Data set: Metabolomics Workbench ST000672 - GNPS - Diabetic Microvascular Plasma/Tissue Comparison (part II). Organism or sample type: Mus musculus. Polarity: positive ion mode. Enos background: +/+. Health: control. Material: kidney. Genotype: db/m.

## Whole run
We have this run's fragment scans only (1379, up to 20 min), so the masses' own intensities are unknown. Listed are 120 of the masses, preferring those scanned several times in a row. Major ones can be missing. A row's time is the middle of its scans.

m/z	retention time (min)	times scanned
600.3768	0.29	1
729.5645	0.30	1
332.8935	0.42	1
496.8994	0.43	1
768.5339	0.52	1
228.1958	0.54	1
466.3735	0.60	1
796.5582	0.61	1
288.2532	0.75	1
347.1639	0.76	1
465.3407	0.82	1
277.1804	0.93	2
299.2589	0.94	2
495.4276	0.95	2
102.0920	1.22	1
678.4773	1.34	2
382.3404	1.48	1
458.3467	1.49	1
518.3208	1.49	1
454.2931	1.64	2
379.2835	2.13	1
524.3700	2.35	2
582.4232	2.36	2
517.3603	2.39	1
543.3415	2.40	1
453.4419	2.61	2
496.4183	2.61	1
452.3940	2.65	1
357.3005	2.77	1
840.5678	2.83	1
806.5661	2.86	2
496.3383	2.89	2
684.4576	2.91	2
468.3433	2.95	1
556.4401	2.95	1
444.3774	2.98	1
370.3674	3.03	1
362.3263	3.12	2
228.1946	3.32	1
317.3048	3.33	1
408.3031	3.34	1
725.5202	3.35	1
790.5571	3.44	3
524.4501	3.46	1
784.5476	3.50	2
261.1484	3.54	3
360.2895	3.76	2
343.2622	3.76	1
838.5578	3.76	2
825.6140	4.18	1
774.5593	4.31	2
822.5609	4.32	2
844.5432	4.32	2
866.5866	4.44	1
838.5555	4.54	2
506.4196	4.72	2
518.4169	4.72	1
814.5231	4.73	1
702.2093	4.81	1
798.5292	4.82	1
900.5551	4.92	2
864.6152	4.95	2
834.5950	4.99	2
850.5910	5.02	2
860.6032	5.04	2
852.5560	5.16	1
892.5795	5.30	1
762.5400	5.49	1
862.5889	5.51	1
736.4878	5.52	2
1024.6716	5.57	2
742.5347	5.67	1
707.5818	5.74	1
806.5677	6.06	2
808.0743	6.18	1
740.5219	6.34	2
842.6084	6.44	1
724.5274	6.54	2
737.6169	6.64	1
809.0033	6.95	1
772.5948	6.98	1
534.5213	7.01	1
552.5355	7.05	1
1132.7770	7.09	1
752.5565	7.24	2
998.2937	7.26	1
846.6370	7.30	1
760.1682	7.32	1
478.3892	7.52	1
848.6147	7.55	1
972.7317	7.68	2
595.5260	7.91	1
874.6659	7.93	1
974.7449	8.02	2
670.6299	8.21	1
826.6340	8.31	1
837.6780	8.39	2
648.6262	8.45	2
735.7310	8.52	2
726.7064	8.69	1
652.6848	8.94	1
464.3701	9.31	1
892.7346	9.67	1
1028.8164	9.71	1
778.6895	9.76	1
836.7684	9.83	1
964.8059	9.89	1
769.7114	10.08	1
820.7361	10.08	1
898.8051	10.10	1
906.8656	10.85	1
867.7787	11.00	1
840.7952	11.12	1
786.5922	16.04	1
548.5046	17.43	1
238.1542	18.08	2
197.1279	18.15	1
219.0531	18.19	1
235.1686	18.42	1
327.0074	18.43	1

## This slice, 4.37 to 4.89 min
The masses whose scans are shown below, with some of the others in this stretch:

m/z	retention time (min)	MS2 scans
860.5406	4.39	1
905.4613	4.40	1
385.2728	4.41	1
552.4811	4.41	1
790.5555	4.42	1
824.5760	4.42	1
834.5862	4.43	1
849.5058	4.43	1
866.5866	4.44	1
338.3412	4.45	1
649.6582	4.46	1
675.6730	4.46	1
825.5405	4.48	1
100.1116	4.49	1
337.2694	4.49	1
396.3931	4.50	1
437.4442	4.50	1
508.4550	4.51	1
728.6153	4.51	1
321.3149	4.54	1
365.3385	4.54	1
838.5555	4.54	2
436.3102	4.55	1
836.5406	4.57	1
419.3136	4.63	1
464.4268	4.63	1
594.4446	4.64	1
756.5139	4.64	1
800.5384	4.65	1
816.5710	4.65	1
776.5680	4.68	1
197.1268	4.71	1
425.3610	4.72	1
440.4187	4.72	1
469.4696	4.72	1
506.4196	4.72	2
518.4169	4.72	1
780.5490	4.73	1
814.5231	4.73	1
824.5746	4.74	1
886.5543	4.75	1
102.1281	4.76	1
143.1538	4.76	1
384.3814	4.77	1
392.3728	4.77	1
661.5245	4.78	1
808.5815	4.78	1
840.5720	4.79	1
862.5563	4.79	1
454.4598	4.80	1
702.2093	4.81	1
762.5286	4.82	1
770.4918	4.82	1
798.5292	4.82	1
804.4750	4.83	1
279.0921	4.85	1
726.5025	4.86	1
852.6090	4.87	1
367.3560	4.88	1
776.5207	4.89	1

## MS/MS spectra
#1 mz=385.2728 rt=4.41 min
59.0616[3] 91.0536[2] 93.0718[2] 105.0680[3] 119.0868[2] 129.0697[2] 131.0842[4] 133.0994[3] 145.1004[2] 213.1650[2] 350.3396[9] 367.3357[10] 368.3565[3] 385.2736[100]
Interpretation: Ion formula probably C23H38NaO3+. This spectrum alone may not be enough to confirm it.

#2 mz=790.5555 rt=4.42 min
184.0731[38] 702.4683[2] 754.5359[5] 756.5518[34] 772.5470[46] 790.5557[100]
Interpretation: Ion formula probably C42H81NO10P+. Confidence 0.69.
Annotated peaks:
- m/z 702.4683 C37H69NO9P+ (loss of C5H12O)
- m/z 754.5359 C42H77NO8P+ (loss of 2 H2O)
- m/z 772.5470 C42H79NO9P+ (loss of H2O)
- m/z 790.5557 precursor

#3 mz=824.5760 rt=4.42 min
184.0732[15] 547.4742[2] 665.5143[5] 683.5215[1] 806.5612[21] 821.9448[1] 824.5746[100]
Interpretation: Ion formula probably C46H83NO9P+.

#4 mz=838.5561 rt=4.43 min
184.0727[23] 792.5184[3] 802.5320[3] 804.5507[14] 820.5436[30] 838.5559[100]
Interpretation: A weak lead: PC 38:6;O2, C46H80NO10P, [M+H]+. Confidence 0.62.
Annotated peaks:
- m/z 792.5184 C44H75NO9P+ (loss of C2H6O)
- m/z 820.5436 C46H79NO9P+ (loss of H2O)
- m/z 838.5559 precursor

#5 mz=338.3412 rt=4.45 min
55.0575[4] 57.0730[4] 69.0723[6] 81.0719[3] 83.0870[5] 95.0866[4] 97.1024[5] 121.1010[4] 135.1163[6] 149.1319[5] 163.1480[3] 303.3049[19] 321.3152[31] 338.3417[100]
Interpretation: Composition C22H44NO+; not identified further. Confidence 1.00. Class: Fatty Acyls.
Annotated peaks:
- m/z 95.0866 C7H11+
- m/z 97.1024 C7H13+
- m/z 121.1010 C9H13+
- m/z 135.1163 C10H15+
- m/z 149.1319 C11H17+
- m/z 163.1480 C12H19+
- m/z 303.3049 C22H39+ (loss of H2O + NH3)
- m/z 321.3152 C22H41O+ (loss of NH3)
- m/z 338.3417 precursor

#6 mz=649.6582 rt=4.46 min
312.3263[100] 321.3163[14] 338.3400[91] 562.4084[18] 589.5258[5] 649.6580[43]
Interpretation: Ion formula probably C42H85N2O2+. Confidence 0.62.
Annotated peaks:
- m/z 312.3263 C20H42NO+
- m/z 321.3163 C22H41O+
- m/z 338.3400 C22H44NO+
- m/z 649.6580 precursor

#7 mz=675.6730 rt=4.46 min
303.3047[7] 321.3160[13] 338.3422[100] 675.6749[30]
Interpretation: Composition C44H87N2O2+; not identified further. Confidence 0.98. Class: Fatty Acyls.
Annotated peaks:
- m/z 303.3047 C22H39+
- m/z 321.3160 C22H41O+
- m/z 338.3422 C22H44NO+
- m/z 675.6749 precursor

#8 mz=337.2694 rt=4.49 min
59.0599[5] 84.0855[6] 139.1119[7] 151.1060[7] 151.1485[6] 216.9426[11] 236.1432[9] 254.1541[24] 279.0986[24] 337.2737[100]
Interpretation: Fragments with one fitting formula: 151.1485 C11H19+, 59.0599 C2H7N2+.

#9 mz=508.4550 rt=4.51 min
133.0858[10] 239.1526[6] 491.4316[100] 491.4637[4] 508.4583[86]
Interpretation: Tentatively 2-[2-[2-[2-(2-octadecoxyethoxy)ethoxy]ethoxy]ethoxy]ethanol, CCCCCCCCCCCCCCCCCCOCCOCCOCCOCCOCCO or a related isomer (C28H58O6, [M+NH4]+). Confidence 0.54. Class: Organooxygen compounds.
Annotated peaks:
- m/z 491.4316 C28H59O6+ (loss of NH3)
- m/z 508.4583 precursor

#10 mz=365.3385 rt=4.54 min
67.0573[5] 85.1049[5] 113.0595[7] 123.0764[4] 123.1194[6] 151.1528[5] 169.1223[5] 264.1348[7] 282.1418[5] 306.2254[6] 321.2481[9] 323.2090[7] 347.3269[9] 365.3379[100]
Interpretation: No annotation.

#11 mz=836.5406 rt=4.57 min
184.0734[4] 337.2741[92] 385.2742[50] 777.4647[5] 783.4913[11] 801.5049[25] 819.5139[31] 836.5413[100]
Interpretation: Likely formula C46H75O10P ([M+NH4]+, ion C46H79NO10P+). Confidence 0.96. Class: Glycerophospholipids.
Annotated peaks:
- m/z 337.2741 C21H37O3+
- m/z 783.4913 C46H72O8P+ (loss of 2 H2O + NH3)
- m/z 801.5049 C46H74O9P+ (loss of H2O + NH3)
- m/z 819.5139 C46H76O10P+ (loss of NH3)
- m/z 836.5413 precursor

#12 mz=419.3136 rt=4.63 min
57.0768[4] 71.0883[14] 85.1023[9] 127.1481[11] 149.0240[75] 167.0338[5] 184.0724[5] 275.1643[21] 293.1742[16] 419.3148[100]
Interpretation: Composition C26H43O4+; not identified further. Confidence 0.99. Class: Benzene and substituted derivatives.
Annotated peaks:
- m/z 85.1023 C6H13+
- m/z 127.1481 C9H19+
- m/z 149.0240 C8H5O3+
- m/z 167.0338 C8H7O4+
- m/z 275.1643 C17H23O3+
- m/z 293.1742 C17H25O4+
- m/z 419.3148 precursor

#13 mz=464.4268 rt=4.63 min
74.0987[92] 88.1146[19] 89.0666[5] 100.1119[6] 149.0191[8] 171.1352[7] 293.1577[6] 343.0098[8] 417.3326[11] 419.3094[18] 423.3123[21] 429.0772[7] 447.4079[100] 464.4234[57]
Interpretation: Ion formula probably C26H58NO5+. A better scan would help confirm this.

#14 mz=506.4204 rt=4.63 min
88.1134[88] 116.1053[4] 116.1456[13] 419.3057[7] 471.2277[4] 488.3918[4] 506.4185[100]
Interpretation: Fragments with one fitting formula: 88.1134 C5H14N+.

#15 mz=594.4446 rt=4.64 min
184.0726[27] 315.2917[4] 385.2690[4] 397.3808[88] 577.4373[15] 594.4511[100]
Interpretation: Likely the lipid PC O-23:0 (C31H64NO7P, [M+H]+). Confidence 0.81.
Annotated peaks:
- m/z 315.2917 C19H39O3+
- m/z 385.2690 C18H42O6P+
- m/z 397.3808 C29H49+
- m/z 594.4511 precursor

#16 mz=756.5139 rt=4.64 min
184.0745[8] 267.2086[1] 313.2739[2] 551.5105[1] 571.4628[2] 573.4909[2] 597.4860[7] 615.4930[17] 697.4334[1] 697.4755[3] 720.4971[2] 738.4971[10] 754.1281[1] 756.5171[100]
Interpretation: Ion formula probably C41H75NO9P+. Confidence 0.86.
Annotated peaks:
- m/z 267.2086 C13H32O3P+
- m/z 313.2739 C19H37O3+
- m/z 573.4909 C37H65O4+
- m/z 615.4930 C39H68O3P+
- m/z 697.4755 C39H70O8P+ (loss of C2H5NO)
- m/z 720.4971 C41H71NO7P+ (loss of 2 H2O)
- m/z 756.5171 precursor

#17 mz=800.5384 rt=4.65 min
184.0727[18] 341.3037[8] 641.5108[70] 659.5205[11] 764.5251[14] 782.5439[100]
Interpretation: Ion formula probably C43H79NO10P+. Confidence 0.80. Class: Glycerophospholipids.
Annotated peaks:
- m/z 341.3037 C21H41O3+
- m/z 764.5251 C43H75NO8P+ (loss of 2 H2O)

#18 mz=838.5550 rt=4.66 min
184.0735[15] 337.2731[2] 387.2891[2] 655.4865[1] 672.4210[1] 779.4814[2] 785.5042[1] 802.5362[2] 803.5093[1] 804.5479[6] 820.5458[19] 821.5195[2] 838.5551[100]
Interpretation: Composition C46H81NO10P+; not identified further. Confidence 0.90. Class: Glycerophospholipids. A better scan would help confirm this.
Annotated peaks:
- m/z 337.2731 C21H37O3+
- m/z 387.2891 C25H39O3+
- m/z 672.4210 C35H63NO9P+
- m/z 779.4814 C43H72O10P+ (loss of C3H9N)
- m/z 802.5362 C46H77NO8P+ (loss of 2 H2O)
- m/z 820.5458 C46H79NO9P+ (loss of H2O)
- m/z 838.5551 precursor

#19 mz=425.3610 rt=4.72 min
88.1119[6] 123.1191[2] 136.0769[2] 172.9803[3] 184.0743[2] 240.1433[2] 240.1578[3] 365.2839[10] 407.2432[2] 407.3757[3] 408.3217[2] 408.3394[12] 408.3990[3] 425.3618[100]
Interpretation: Ion formula probably C24H50NaO4+. Another ion of the same compound would help confirm this.

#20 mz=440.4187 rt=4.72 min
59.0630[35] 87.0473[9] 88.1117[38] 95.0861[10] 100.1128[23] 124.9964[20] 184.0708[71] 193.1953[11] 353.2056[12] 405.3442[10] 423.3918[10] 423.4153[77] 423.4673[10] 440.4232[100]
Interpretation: Mass differences fit NH3 to 423.3918. Fragments with one fitting formula: 100.1128 C6H14N+, 95.0861 C7H11+, 88.1117 C5H14N+.

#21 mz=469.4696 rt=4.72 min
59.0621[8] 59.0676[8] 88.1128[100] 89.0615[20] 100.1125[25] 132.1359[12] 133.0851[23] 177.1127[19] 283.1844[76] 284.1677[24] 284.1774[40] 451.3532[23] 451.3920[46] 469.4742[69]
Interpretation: Fragments with one fitting formula: 100.1125 C6H14N+, 88.1128 C5H14N+.

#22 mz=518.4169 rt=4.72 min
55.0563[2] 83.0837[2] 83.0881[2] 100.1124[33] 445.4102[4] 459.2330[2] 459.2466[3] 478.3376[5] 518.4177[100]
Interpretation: Fragments with one fitting formula: 100.1124 C6H14N+. Formula candidates: C32H56NO4+, score 0.20.

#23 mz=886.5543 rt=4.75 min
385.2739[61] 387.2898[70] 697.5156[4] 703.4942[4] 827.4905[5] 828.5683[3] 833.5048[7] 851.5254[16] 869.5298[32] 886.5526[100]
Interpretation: Tentative: BMP 22:5_22:6 (C50H77O10P, [M+NH4]+). Belongs to bis(monoacylglycero)phosphate (or its isomer PG).
Annotated peaks:
- m/z 387.2898 C25H39O3+
- m/z 886.5526 precursor

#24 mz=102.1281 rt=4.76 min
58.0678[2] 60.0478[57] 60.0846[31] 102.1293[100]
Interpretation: Ion formula probably C6H16N+.

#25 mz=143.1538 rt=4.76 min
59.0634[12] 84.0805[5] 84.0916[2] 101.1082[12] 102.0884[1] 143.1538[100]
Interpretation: Likely formula C8H18N2 ([M+H]+, ion C8H19N2+). Confidence 0.87. Class: Organonitrogen compounds.
Annotated peaks:
- m/z 84.0805 C5H10N+ (loss of C3H9N)
- m/z 101.1082 C5H13N2+ (loss of C3H6)
- m/z 143.1538 precursor
Chance of each structure for C8H18N2 [M+H]+:
- N,N'-di(propan-2-yl)ethene-1,2-diamine, CC(C)NC=CNC(C)C (6%)
- N,N'-di(propan-2-yl)ethanimidamide, CC(=NC(C)C)NC(C)C (6%)
- something else (88%)

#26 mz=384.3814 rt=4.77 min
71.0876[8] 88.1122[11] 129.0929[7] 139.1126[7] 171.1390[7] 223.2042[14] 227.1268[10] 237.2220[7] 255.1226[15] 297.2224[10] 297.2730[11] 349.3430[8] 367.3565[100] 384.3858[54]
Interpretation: Composition C24H50NO2+; not identified further. Confidence 0.94.
Annotated peaks:
- m/z 88.1122 C5H14N+
- m/z 139.1126 C9H15O+
- m/z 171.1390 C10H19O2+
- m/z 367.3565 C24H47O2+ (loss of NH3)
- m/z 384.3858 precursor

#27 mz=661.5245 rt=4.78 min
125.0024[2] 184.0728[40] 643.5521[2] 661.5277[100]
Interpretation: Fragments are those of a sphingomyelin. Mass fits SM 31:1;O2, C36H73N2O6P, as [M+H]+.

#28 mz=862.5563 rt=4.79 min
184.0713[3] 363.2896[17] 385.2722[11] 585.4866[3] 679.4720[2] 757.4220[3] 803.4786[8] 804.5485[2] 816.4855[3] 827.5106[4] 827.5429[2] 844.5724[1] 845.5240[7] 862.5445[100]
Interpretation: Ion formula probably C48H81NO10P+.
Annotated peaks:
- m/z 363.2896 C23H39O3+
- m/z 585.4866 C38H65O4+
- m/z 804.5485 C46H79NO8P+ (loss of C2H2O2)
- m/z 827.5429 C48H78NO8P+•

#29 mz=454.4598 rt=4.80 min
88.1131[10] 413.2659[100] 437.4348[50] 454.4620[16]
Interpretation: Ion formula probably C29H60NO2+. Some main peaks are unassigned, so the spectrum may be mixed.

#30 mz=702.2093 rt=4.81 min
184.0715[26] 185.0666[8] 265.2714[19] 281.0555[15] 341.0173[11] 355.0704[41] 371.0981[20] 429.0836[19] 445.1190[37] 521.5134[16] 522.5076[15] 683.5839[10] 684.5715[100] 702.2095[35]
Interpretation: Likely siloxane background ion. A better scan would help confirm this. Confidence 0.93.

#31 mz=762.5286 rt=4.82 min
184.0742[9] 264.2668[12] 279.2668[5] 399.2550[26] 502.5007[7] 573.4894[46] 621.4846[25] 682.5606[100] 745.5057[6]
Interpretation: Ion formula probably C40H77NO10P+. Confidence 0.76. Class: Glycerophospholipids.
Annotated peaks:
- m/z 264.2668 C18H34N+
- m/z 279.2668 C19H35O+
- m/z 399.2550 C25H35O4+
- m/z 502.5007 C34H64NO+
- m/z 573.4894 C37H65O4+
- m/z 621.4846 C34H70O7P+
- m/z 682.5606 C40H76NO7+ (loss of HPO3)
- m/z 745.5057 C40H74O10P+ (loss of NH3)

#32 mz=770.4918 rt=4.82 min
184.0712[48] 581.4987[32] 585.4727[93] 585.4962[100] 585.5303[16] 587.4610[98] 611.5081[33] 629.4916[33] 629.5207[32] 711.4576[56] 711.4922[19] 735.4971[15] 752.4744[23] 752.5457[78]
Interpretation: A weak lead: PS 35:4, C41H72NO10P, [M+H]+. Confidence 0.59.
Annotated peaks:
- m/z 585.4727 C34H65O7+
- m/z 587.4610 C37H64O3P+
- m/z 611.5081 C40H67O4+
- m/z 629.4916 C36H70O6P+
- m/z 711.4576 C39H68O9P+ (loss of C2H5NO)

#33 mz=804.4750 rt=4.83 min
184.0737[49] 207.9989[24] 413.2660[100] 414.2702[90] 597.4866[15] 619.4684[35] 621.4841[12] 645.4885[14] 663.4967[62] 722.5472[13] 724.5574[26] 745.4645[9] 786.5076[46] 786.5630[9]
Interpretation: Likely the lipid PS 36:5 (C42H72NO10P, [M+Na]+). Another ion of the same compound would help confirm this. Confidence 0.78.
Annotated peaks:
- m/z 207.9989 C3H8NNaO6P+

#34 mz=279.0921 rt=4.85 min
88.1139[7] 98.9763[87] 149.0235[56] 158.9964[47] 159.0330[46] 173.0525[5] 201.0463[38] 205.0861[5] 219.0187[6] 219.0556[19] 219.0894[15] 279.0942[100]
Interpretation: Composition C18H16OP+; not identified further. Some main peaks are unassigned, so the spectrum may be mixed.

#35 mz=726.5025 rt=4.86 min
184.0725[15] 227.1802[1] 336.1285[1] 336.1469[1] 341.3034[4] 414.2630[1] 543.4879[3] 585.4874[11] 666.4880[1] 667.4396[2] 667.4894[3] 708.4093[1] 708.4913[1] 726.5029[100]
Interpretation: Composition C40H73NO8P+; not identified further. Confidence 0.90. Class: Glycerophospholipids.
Annotated peaks:
- m/z 227.1802 C17H23+
- m/z 341.3034 C21H41O3+
- m/z 414.2630 C18H41NO7P+
- m/z 543.4879 C33H68O3P+
- m/z 585.4874 C38H65O4+
- m/z 666.4880 C38H69NO6P+ (loss of C2H4O2)
- m/z 667.4894 C38H70NO6P+•
- m/z 726.5029 precursor

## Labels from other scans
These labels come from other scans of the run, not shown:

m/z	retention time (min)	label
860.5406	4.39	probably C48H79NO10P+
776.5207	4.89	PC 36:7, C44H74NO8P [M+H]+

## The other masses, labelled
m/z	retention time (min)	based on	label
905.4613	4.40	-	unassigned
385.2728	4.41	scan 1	tentatively C23H38NaO3+
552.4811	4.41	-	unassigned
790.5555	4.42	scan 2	tentatively C42H81NO10P+
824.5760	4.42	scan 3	tentatively C46H83NO9P+
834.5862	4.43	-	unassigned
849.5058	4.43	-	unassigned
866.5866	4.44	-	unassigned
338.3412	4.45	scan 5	C22H44NO+
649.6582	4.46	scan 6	tentatively C42H85N2O2+
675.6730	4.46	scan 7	C44H87N2O2+
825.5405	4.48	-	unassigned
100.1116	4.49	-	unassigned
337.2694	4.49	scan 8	unassigned
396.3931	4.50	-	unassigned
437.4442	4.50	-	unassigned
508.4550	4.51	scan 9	tentatively 2-[2-[2-[2-(2-octadecoxyethoxy)ethoxy]ethoxy]ethoxy]ethanol or an isomer, C28H58O6 [M+NH4]+, usually a lab contaminant
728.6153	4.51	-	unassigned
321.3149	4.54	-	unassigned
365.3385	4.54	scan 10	unassigned
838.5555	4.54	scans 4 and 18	tentatively PC 38:6;O2, C46H80NO10P [M+H]+
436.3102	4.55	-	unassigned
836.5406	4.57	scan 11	probably C46H75O10P [M+NH4]+
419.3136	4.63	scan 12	C26H43O4+
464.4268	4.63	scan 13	tentatively C26H58NO5+
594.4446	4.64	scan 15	likely PC O-23:0, C31H64NO7P [M+H]+
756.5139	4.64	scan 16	tentatively C41H75NO9P+
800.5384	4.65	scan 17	tentatively C43H79NO10P+
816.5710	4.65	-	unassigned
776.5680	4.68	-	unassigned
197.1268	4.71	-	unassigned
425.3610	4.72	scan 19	tentatively C24H50NaO4+
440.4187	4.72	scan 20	unassigned
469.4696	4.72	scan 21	unassigned
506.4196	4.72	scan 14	unassigned
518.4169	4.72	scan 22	unassigned
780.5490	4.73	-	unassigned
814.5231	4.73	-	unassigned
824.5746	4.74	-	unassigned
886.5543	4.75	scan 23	tentatively BMP 22:5_22:6 or an isomer, C50H77O10P [M+NH4]+
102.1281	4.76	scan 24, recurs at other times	tentatively C6H16N+ (perhaps background, or a peak's tail)
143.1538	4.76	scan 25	probably C8H18N2 [M+H]+
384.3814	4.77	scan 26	C24H50NO2+
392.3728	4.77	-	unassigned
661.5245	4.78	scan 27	SM 31:1;O2, C36H73N2O6P [M+H]+
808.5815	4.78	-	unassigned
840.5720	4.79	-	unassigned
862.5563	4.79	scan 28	tentatively C48H81NO10P+
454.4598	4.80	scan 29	tentatively C29H60NO2+ (the spectrum may be mixed)
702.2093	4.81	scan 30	probably a siloxane background ion
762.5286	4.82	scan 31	tentatively C40H77NO10P+
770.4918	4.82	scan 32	tentatively PS 35:4, C41H72NO10P [M+H]+
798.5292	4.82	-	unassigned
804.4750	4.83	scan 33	likely PS 36:5, C42H72NO10P [M+Na]+
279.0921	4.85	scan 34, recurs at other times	probably C18H16OP+ (the spectrum may be mixed) (perhaps background, or a peak's tail)
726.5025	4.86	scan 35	C40H73NO8P+
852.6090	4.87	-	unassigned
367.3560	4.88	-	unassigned